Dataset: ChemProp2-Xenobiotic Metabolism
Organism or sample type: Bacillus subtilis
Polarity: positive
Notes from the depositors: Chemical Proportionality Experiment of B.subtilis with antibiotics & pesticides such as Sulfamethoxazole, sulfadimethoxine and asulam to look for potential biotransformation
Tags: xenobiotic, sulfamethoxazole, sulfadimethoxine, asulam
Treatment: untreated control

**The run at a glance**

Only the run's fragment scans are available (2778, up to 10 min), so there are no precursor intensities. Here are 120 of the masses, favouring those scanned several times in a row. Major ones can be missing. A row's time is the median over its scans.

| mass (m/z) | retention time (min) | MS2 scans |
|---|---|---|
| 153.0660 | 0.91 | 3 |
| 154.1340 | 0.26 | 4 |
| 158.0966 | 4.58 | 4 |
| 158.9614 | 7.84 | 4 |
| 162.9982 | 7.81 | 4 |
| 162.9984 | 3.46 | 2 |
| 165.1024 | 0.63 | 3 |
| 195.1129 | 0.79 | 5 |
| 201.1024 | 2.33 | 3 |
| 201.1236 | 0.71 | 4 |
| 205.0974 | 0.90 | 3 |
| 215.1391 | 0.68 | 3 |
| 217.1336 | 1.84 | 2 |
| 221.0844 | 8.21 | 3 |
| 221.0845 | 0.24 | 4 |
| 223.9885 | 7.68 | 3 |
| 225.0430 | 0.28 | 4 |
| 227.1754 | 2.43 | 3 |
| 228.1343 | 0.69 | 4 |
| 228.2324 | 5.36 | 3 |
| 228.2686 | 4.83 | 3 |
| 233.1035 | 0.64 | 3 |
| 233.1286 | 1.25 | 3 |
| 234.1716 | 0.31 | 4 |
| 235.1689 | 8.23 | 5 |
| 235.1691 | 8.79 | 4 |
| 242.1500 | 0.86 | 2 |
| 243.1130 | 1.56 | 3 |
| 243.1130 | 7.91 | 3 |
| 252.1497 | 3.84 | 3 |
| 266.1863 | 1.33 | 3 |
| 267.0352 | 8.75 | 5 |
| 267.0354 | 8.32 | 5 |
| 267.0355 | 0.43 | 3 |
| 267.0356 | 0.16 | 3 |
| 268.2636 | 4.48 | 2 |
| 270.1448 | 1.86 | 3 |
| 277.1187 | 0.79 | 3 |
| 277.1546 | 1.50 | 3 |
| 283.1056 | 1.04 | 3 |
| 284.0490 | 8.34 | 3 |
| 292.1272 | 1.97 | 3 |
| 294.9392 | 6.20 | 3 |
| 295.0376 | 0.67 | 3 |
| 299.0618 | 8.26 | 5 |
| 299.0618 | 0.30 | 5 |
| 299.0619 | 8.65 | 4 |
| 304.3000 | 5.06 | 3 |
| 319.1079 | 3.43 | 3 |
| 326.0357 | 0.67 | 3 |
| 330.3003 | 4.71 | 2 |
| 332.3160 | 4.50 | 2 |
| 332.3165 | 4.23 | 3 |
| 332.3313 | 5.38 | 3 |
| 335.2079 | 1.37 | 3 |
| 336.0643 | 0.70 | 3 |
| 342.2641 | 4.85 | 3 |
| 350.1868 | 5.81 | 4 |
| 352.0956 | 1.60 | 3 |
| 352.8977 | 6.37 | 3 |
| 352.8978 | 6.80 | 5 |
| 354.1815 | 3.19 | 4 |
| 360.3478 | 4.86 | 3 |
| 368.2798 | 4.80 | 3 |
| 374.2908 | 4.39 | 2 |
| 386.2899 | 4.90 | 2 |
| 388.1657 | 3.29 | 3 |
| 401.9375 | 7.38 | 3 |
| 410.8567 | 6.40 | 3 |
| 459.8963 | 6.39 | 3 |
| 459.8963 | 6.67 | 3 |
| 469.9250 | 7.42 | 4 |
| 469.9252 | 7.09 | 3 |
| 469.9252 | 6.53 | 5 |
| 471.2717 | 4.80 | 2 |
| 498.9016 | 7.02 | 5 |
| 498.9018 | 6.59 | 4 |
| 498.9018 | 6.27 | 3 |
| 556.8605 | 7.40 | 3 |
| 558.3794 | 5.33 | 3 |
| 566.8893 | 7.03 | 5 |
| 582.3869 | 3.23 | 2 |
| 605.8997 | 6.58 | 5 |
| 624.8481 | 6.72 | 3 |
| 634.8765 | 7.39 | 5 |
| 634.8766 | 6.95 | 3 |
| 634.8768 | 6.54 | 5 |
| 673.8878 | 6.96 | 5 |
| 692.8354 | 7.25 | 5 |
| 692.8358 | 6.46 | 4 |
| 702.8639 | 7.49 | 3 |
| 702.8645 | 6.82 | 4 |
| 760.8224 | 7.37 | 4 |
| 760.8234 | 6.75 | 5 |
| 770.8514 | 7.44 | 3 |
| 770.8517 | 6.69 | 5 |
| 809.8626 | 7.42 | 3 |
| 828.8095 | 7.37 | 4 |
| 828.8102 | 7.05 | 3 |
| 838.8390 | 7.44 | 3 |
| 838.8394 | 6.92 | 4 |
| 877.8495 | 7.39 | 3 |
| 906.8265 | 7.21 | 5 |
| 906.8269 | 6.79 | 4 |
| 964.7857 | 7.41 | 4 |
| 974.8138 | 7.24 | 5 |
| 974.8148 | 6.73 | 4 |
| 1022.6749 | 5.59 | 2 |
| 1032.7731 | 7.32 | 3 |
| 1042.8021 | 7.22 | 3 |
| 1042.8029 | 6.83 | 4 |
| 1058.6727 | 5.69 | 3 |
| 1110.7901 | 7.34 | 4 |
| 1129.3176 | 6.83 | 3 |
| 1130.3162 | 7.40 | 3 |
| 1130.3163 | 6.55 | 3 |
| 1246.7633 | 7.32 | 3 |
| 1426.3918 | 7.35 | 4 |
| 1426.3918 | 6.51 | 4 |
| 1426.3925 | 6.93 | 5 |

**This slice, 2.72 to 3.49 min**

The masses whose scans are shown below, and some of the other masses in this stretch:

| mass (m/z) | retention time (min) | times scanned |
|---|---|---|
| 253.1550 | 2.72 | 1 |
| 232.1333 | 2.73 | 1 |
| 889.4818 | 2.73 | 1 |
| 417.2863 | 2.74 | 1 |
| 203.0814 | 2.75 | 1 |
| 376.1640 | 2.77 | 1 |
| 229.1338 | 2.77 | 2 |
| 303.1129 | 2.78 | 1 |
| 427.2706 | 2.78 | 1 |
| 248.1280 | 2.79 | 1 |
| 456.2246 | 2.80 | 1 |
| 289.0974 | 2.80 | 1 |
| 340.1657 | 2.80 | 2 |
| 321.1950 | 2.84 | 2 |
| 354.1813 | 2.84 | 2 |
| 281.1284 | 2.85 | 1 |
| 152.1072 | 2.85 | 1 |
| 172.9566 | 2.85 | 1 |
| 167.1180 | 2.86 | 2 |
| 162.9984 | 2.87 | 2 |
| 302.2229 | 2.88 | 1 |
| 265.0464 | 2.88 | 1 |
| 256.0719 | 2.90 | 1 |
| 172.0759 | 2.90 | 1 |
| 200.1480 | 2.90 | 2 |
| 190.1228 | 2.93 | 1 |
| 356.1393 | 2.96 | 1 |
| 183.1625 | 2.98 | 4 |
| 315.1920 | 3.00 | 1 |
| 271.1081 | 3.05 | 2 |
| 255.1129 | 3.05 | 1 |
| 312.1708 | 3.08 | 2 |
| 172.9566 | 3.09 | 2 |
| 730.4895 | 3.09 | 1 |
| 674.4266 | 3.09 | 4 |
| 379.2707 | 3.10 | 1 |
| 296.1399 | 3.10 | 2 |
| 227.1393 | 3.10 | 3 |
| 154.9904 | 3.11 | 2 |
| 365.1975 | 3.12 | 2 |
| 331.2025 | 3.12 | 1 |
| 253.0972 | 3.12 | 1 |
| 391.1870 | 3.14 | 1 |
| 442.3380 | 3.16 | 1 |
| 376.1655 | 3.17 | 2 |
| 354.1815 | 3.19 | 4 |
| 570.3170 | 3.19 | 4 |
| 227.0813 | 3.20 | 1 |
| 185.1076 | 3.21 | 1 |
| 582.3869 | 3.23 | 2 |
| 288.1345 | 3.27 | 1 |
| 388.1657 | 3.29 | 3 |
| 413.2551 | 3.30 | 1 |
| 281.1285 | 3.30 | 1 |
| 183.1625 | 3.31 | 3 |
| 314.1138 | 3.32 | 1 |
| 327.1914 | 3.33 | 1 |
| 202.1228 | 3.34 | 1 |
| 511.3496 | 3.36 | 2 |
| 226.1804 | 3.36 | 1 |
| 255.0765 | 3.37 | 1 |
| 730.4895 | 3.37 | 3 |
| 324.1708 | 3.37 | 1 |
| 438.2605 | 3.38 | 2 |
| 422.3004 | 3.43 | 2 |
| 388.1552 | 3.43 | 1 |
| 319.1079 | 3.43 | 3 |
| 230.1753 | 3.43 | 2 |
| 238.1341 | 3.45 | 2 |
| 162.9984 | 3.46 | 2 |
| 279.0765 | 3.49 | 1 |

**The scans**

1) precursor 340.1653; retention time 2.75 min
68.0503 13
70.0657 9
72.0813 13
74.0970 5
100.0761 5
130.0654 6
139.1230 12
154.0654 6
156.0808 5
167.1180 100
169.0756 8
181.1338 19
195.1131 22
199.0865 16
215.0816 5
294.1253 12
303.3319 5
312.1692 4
Ion formula probably C19H22N3O3+. (p = 0.73).
Ranked candidates for C19H21N3O3 [M+H]+:
- 0.17 CCC1N2C(=O)C3CCCN3C(=O)C2CC12C(=O)Nc1ccccc12
- 0.83 none of these
Peak formulas, by exact mass:
- m/z 68.0503 C4H6N+
- m/z 70.0657 C4H8N+
- m/z 72.0813 C4H10N+
- m/z 74.0970 C4H12N+
- m/z 100.0761 C5H10NO+
- m/z 130.0654 C9H8N+
- m/z 139.1230 C8H15N2+
- m/z 154.0654 C11H8N+
- m/z 156.0808 C11H10N+
- m/z 167.1180 C9H15N2O+
- m/z 169.0756 C11H9N2+
- m/z 181.1338 C10H17N2O+
- m/z 195.1131 C10H15N2O2+
- m/z 199.0865 C12H11N2O+
- m/z 215.0816 C12H11N2O2+

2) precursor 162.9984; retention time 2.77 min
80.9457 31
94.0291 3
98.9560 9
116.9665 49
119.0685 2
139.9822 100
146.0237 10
Reads as inorganic or metal-containing ion. (p = 0.80)

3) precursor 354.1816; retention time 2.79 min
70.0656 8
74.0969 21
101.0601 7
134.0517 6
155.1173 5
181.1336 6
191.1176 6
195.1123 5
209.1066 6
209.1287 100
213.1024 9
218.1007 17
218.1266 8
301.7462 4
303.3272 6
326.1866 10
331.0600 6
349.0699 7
Ion formula probably C20H24N3O3+. (p = 0.83).
Peak formulas, by exact mass:
- m/z 70.0656 C4H8N+
- m/z 74.0969 C4H12N+
- m/z 101.0601 C5H9O2+
- m/z 155.1173 C8H15N2O+
- m/z 181.1336 C10H17N2O+
- m/z 191.1176 C11H15N2O+
- m/z 195.1123 C10H15N2O2+
- m/z 209.1287 C11H17N2O2+
- m/z 213.1024 C13H13N2O+
- m/z 326.1866 C19H24N3O2+ (loss of CO)

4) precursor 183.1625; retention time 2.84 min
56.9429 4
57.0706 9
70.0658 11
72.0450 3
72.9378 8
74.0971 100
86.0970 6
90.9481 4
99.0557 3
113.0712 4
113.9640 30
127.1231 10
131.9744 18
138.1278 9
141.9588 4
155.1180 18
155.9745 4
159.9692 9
Low-mass fragments fit 138.1278 C9H16N+, 127.1231 C7H15N2+, 86.0970 C5H12N+, 74.0971 C4H12N+.

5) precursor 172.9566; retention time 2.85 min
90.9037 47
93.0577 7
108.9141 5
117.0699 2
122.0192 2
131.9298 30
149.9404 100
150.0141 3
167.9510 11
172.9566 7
Reads as inorganic or metal-containing ion. (p = 0.80)

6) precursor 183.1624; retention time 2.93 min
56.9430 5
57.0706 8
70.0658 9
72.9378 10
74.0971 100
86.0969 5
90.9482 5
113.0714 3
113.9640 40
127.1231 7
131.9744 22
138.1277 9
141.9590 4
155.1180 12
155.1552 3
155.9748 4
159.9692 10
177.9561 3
Low-mass fragments fit 138.1277 C9H16N+, 127.1231 C7H15N2+, 86.0969 C5H12N+, 74.0971 C4H12N+.

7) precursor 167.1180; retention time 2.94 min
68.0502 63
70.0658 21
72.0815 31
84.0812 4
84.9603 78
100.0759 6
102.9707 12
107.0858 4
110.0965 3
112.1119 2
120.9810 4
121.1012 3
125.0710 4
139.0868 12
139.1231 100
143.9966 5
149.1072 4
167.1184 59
Ion C9H15N2O+, likely [M+H]+ of C9H14N2O; structure open. (p = 0.82).
Peak formulas, by exact mass:
- m/z 68.0502 C4H6N+ (loss of C5H9NO)
- m/z 70.0658 C4H8N+ (loss of C5H7NO)
- m/z 72.0815 C4H10N+ (loss of C5H5NO)
- m/z 84.0812 C5H10N+ (loss of C4H5NO)
- m/z 100.0759 C5H10NO+ (loss of C4H5N)
- m/z 139.0868 C7H11N2O+ (loss of C2H4)
- m/z 139.1231 C8H15N2+ (loss of CO)
- m/z 149.1072 C9H13N2+ (loss of H2O)
- m/z 167.1184 C9H15N2O+ (precursor)

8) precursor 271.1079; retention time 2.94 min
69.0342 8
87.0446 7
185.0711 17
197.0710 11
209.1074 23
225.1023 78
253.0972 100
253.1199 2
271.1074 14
[M+H]+ of C15H14N2O3; best candidate, uncertain: 4-(4-oxopyrrolo[1,2-a]quinoxalin-5-yl)butanoic acid, O=C(O)CCCn1c(=O)c2cccn2c2ccccc21. (p = 0.67).
Ranked candidates for C15H14N2O3 [M+H]+:
- 0.67 4-(4-oxopyrrolo[1,2-a]quinoxalin-5-yl)butanoic acid, O=C(O)CCCn1c(=O)c2cccn2c2ccccc21
- 0.33 none of these
Peak formulas, by exact mass:
- m/z 69.0342 C4H5O+
- m/z 87.0446 C4H7O2+
- m/z 185.0711 C11H9N2O+ (loss of C4H6O2)
- m/z 197.0710 C12H9N2O+ (loss of C3H6O2)
- m/z 209.1074 C14H13N2+ (loss of CH2O3)
- m/z 225.1023 C14H13N2O+ (loss of CH2O2)
- m/z 253.0972 C15H13N2O2+ (loss of H2O)
- m/z 271.1074 C15H15N2O3+ (precursor)

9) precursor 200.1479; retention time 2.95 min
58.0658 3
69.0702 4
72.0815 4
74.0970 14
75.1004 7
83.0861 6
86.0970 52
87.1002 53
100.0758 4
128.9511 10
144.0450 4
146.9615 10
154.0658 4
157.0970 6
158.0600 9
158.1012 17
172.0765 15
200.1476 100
Composition C10H19N2O2+; not identified further. The selected precursor is its M+1 isotope peak.

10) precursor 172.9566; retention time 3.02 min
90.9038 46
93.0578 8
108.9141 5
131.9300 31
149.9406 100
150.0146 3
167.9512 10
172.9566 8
Reads as inorganic or metal-containing ion. (p = 0.80)

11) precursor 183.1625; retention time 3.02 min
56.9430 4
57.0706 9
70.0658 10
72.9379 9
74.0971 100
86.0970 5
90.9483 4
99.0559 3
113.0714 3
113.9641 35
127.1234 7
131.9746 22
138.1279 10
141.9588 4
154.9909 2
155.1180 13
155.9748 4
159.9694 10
Low-mass fragments fit 138.1279 C9H16N+, 127.1234 C7H15N2+.

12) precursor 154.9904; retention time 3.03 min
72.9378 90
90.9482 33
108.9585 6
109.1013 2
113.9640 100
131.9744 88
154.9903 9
Reads as inorganic or metal-containing ion. (p = 0.80)

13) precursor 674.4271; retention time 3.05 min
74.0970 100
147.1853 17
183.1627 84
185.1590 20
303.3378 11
Low-mass fragments fit 74.0970 C4H12N+. Tentative formulas, best first: C38H60NO9+ 0.35.

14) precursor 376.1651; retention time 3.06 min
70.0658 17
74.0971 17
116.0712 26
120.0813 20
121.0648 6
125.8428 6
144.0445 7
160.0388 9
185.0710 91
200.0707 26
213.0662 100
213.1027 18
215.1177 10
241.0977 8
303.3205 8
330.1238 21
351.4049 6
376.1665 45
Precursor loses C2H6O to 330.1238. Low-mass fragments fit 144.0445 C9H6NO+, 121.0648 C8H9O+, 120.0813 C8H10N+, 116.0712 C5H10NO2+, 70.0658 C4H8N+.

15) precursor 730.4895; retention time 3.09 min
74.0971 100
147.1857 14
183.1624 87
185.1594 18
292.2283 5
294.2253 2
Tentative formulas, best first: C42H68NO9+ 0.59. The first would be C42H67NO9 as [M+H]+. If C42H68NO9+: fragments: 292.2283 C18H30NO2+, 74.0971 C4H12N+.

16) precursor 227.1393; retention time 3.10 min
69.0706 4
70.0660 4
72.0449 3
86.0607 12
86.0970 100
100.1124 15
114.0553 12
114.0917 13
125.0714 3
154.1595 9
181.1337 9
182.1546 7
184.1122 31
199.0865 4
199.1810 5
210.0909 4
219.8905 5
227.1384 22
Ion C11H19N2O3+, likely [M+H]+ of C11H18N2O3; structure open. (p = 0.82). Class: Carboxylic acids and derivatives.
Ranked candidates for C11H18N2O3 [M+H]+:
- 0.15 cyclo(L-Leu-L-4-Hyp), CC(C)CC1NC(=O)C2CC(O)CN2C1=O
- 0.11 CC(C)CC1NC(=O)C2C(O)CCN2C1=O
- 0.06 CCC(C)C1NC(=O)C2CC(O)CN2C1=O
- 0.04 CCC(C)C1NC(=O)C2C(O)CCN2C1=O
- 0.03 CC(C)CC1N=C(O)C2CCC(O)N2C1=O
- 0.61 none of these
Peak formulas, by exact mass:
- m/z 86.0607 C4H8NO+
- m/z 86.0970 C5H12N+
- m/z 100.1124 C6H14N+
- m/z 114.0553 C5H8NO2+
- m/z 114.0917 C6H12NO+
- m/z 181.1337 C10H17N2O+ (loss of CH2O2)
- m/z 227.1384 C11H19N2O3+ (precursor)

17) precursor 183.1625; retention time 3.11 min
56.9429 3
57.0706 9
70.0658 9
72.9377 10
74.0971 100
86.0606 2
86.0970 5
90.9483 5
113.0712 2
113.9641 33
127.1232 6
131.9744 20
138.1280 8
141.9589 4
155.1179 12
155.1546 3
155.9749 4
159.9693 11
Low-mass fragments fit 138.1280 C9H16N+, 127.1232 C7H15N2+.

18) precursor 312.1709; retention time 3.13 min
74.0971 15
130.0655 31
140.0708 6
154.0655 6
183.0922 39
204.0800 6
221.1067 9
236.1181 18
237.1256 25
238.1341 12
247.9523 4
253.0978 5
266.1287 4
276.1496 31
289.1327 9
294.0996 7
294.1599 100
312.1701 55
Composition C18H22N3O2+; not identified further. This scan alone may not settle the call. (p = 0.96).
Peak formulas, by exact mass:
- m/z 74.0971 C4H12N+
- m/z 130.0655 C9H8N+
- m/z 140.0708 C7H10NO2+
- m/z 154.0655 C11H8N+
- m/z 183.0922 C12H11N2+
- m/z 236.1181 C15H14N3+ (loss of C3H8O2)
- m/z 237.1256 C15H15N3+•
- m/z 238.1341 C15H16N3+ (loss of C3H6O2)
- m/z 253.0978 C15H13N2O2+ (loss of C3H9N)
- m/z 266.1287 C16H16N3O+ (loss of C2H6O)
- m/z 276.1496 C18H18N3+ (loss of 2 H2O)
- m/z 294.1599 C18H20N3O+ (loss of H2O)
- m/z 312.1701 C18H22N3O2+ (precursor)

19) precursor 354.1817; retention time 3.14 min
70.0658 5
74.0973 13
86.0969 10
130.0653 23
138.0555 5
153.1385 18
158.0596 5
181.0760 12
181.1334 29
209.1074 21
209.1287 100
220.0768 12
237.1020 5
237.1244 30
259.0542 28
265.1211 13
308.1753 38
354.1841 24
Ion C20H24N3O3+, likely [M+H]+ of C20H23N3O3; structure open. (p = 0.74).
Peak formulas, by exact mass:
- m/z 70.0658 C4H8N+
- m/z 74.0973 C4H12N+
- m/z 86.0969 C5H12N+
- m/z 130.0653 C9H8N+
- m/z 138.0555 C7H8NO2+
- m/z 153.1385 C9H17N2+
- m/z 158.0596 C10H8NO+
- m/z 181.0760 C12H9N2+
- m/z 181.1334 C10H17N2O+
- m/z 209.1074 C14H13N2+
- m/z 209.1287 C11H17N2O2+
- m/z 220.0768 C15H10NO+
- m/z 237.1020 C15H13N2O+
- m/z 237.1244 C12H17N2O3+
- m/z 265.1211 C16H15N3O+•
- m/z 354.1841 C20H24N3O3+ (precursor)

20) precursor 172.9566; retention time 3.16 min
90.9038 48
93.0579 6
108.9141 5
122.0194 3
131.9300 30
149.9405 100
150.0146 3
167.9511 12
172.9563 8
Reads as inorganic or metal-containing ion. (p = 0.80)

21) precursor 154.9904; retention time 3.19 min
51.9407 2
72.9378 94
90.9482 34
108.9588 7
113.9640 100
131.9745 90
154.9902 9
Reads as inorganic or metal-containing ion. (p = 0.80)

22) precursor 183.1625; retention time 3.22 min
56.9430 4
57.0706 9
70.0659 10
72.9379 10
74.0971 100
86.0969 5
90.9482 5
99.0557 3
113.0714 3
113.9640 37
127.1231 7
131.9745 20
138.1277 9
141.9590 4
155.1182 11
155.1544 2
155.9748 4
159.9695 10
Low-mass fragments fit 138.1277 C9H16N+.

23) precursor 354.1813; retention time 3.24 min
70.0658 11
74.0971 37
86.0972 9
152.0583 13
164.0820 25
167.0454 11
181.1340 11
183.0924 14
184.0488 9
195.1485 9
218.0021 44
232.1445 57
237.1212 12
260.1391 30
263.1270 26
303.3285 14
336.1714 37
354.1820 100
Ion C20H24N3O3+, likely [M+H]+ of C20H23N3O3; structure open. This scan alone may not settle the call. (p = 0.70).
Peak formulas, by exact mass:
- m/z 70.0658 C4H8N+
- m/z 74.0971 C4H12N+
- m/z 86.0972 C5H12N+
- m/z 152.0583 C7H8N2O2+•
- m/z 164.0820 C8H10N3O+
- m/z 167.0454 C7H7N2O3+
- m/z 181.1340 C10H17N2O+
- m/z 183.0924 C12H11N2+
- m/z 232.1445 C13H18N3O+
- m/z 260.1391 C14H18N3O2+ (loss of C6H6O)
- m/z 263.1270 C13H17N3O3+•
- m/z 336.1714 C20H22N3O2+ (loss of H2O)
- m/z 354.1820 C20H24N3O3+ (precursor)

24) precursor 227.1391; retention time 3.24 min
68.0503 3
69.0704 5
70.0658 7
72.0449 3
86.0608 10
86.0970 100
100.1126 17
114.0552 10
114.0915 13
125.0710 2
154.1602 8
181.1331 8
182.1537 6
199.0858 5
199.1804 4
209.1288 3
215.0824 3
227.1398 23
Ion C11H19N2O3+, likely [M+H]+ of C11H18N2O3; structure open. (p = 0.83). Class: Carboxylic acids and derivatives.
Ranked candidates for C11H18N2O3 [M+H]+:
- 0.15 cyclo(L-Leu-L-4-Hyp), CC(C)CC1NC(=O)C2CC(O)CN2C1=O
- 0.11 CC(C)CC1NC(=O)C2C(O)CCN2C1=O
- 0.06 CCC(C)C1NC(=O)C2CC(O)CN2C1=O
- 0.04 CCC(C)C1NC(=O)C2C(O)CCN2C1=O
- 0.03 CC(C)CC1N=C(O)C2CCC(O)N2C1=O
- 0.61 none of these
Peak formulas, by exact mass:
- m/z 69.0704 C5H9+
- m/z 70.0658 C4H8N+
- m/z 86.0608 C4H8NO+
- m/z 86.0970 C5H12N+
- m/z 100.1126 C6H14N+
- m/z 114.0552 C5H8NO2+
- m/z 114.0915 C6H12NO+
- m/z 181.1331 C10H17N2O+ (loss of CH2O2)
- m/z 227.1398 C11H19N2O3+ (precursor)

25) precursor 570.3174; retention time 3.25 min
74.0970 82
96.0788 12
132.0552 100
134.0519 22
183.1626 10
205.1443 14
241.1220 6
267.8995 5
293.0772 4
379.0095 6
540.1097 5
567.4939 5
Low-mass fragments fit 74.0970 C4H12N+. Tentative formulas, best first: C27H50NNaO8P+ 0.35.

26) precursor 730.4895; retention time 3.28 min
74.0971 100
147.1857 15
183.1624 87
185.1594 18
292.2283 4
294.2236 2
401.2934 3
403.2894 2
Low-mass fragments fit 74.0971 C4H12N+. Tentative formulas, best first: C42H68NO9+ 0.48.

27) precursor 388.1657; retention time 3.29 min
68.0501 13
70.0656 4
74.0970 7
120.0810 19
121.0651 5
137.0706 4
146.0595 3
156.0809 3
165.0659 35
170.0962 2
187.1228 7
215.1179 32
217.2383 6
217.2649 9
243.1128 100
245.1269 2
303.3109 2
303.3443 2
Ion C23H22N3O3+, likely [M+H]+ of C23H21N3O3; structure open. (p = 0.81).
Peak formulas, by exact mass:
- m/z 68.0501 C4H6N+
- m/z 74.0970 C4H12N+
- m/z 120.0810 C8H10N+
- m/z 121.0651 C8H9O+
- m/z 165.0659 C8H9N2O2+
- m/z 187.1228 C12H15N2+
- m/z 215.1179 C13H15N2O+
- m/z 243.1128 C14H15N2O2+

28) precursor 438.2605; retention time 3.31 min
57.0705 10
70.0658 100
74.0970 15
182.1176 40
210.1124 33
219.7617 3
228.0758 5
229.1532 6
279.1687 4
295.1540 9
Ion C22H36N3O6+, likely [M+H]+ of C22H35N3O6; structure open. (p = 0.84). Class: Polypeptides.
Peak formulas, by exact mass:
- m/z 57.0705 C4H9+
- m/z 70.0658 C4H8N+
- m/z 74.0970 C4H12N+
- m/z 182.1176 C10H16NO2+
- m/z 210.1124 C11H16NO3+
- m/z 295.1540 C16H23O5+

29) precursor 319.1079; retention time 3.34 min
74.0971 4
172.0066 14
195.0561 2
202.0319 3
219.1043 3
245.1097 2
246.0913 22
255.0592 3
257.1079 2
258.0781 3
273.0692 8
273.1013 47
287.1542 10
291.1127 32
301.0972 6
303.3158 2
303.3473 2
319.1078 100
Ion C19H15N2O3+, likely [M+H]+ of C19H14N2O3; structure open.

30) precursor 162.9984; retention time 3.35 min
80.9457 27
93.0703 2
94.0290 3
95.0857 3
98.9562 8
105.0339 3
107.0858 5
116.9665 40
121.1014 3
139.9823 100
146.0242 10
Reads as inorganic or metal-containing ion. (p = 0.80)

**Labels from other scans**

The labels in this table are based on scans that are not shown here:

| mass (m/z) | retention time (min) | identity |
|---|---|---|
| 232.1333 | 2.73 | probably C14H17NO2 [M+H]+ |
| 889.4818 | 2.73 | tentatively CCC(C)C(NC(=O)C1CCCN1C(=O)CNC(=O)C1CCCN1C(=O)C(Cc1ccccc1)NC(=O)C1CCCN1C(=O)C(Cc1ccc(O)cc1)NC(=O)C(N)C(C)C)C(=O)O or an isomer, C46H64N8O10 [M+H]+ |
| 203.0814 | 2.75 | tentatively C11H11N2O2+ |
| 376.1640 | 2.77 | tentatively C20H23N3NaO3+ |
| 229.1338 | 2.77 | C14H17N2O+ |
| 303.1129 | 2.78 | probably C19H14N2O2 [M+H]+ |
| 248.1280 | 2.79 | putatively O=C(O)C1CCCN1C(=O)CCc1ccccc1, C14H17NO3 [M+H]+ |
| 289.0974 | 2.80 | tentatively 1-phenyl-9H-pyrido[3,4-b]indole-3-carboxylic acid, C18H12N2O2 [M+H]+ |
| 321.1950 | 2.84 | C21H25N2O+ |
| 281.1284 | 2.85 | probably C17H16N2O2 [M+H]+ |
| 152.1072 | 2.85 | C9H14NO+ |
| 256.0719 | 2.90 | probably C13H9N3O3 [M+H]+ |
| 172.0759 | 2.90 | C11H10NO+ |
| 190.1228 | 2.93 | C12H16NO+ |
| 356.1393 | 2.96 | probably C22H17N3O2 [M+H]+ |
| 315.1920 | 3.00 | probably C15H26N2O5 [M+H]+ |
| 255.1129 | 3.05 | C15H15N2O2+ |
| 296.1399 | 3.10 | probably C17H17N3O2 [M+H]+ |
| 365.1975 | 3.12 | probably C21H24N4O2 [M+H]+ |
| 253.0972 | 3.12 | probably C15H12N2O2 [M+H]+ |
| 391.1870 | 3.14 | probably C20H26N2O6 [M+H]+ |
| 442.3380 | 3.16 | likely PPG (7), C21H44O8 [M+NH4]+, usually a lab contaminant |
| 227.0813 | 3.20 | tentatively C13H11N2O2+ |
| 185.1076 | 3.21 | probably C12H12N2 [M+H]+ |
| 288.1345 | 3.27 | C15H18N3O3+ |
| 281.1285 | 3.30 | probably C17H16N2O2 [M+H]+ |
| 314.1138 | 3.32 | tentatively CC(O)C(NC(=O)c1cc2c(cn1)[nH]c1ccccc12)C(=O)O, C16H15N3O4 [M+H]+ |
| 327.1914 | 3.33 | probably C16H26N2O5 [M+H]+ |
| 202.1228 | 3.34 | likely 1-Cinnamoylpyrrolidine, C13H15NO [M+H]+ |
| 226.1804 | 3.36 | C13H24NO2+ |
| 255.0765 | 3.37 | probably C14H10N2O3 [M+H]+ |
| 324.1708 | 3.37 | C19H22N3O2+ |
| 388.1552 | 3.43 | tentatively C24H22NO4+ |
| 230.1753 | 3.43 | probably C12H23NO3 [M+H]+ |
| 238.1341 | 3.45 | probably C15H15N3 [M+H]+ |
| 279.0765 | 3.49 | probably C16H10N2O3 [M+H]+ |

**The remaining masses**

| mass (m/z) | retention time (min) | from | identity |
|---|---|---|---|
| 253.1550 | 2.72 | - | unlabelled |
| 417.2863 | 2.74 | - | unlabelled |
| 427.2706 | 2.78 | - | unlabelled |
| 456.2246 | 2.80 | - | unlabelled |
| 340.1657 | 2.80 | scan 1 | tentatively C19H22N3O3+ |
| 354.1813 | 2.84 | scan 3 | tentatively C20H24N3O3+ |
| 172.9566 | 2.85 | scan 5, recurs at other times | probably an inorganic or metal-containing ion (perhaps background, or a peak's tail) |
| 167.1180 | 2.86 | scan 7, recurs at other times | probably C9H14N2O [M+H]+ (perhaps background, or a peak's tail) |
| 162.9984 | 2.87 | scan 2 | probably an inorganic or metal-containing ion |
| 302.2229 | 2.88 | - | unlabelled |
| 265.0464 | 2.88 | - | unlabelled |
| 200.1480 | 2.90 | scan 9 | perhaps an isotope peak of C10H19N2O2+ |
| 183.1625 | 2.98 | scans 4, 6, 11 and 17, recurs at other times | unlabelled (perhaps background, or a peak's tail) |
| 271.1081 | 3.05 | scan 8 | tentatively 4-(4-oxopyrrolo[1,2-a]quinoxalin-5-yl)butanoic acid, C15H14N2O3 [M+H]+ |
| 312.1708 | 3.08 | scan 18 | probably C18H22N3O2+ |
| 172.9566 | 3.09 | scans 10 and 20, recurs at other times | probably an inorganic or metal-containing ion (perhaps background, or a peak's tail) |
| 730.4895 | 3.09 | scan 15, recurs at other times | unlabelled (perhaps background, or a peak's tail) |
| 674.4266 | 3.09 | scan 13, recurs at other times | unlabelled (perhaps background, or a peak's tail) |
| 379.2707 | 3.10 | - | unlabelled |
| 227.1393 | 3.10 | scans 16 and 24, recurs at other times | probably C11H18N2O3 [M+H]+ (perhaps background, or a peak's tail) |
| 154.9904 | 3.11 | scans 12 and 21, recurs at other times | probably an inorganic or metal-containing ion (perhaps background, or a peak's tail) |
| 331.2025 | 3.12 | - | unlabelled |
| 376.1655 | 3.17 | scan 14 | unlabelled |
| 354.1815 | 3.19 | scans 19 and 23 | probably C20H23N3O3 [M+H]+ |
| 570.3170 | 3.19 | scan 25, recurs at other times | unlabelled (perhaps background, or a peak's tail) |
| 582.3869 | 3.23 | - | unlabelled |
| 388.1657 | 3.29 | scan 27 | probably C23H21N3O3 [M+H]+ |
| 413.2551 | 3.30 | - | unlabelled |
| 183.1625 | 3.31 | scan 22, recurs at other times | unlabelled (perhaps background, or a peak's tail) |
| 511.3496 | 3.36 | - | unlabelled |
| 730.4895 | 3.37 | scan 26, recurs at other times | unlabelled (perhaps background, or a peak's tail) |
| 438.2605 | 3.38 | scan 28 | probably C22H35N3O6 [M+H]+ |
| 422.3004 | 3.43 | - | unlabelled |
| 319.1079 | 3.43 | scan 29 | probably C19H14N2O3 [M+H]+ |
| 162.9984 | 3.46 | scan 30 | probably an inorganic or metal-containing ion |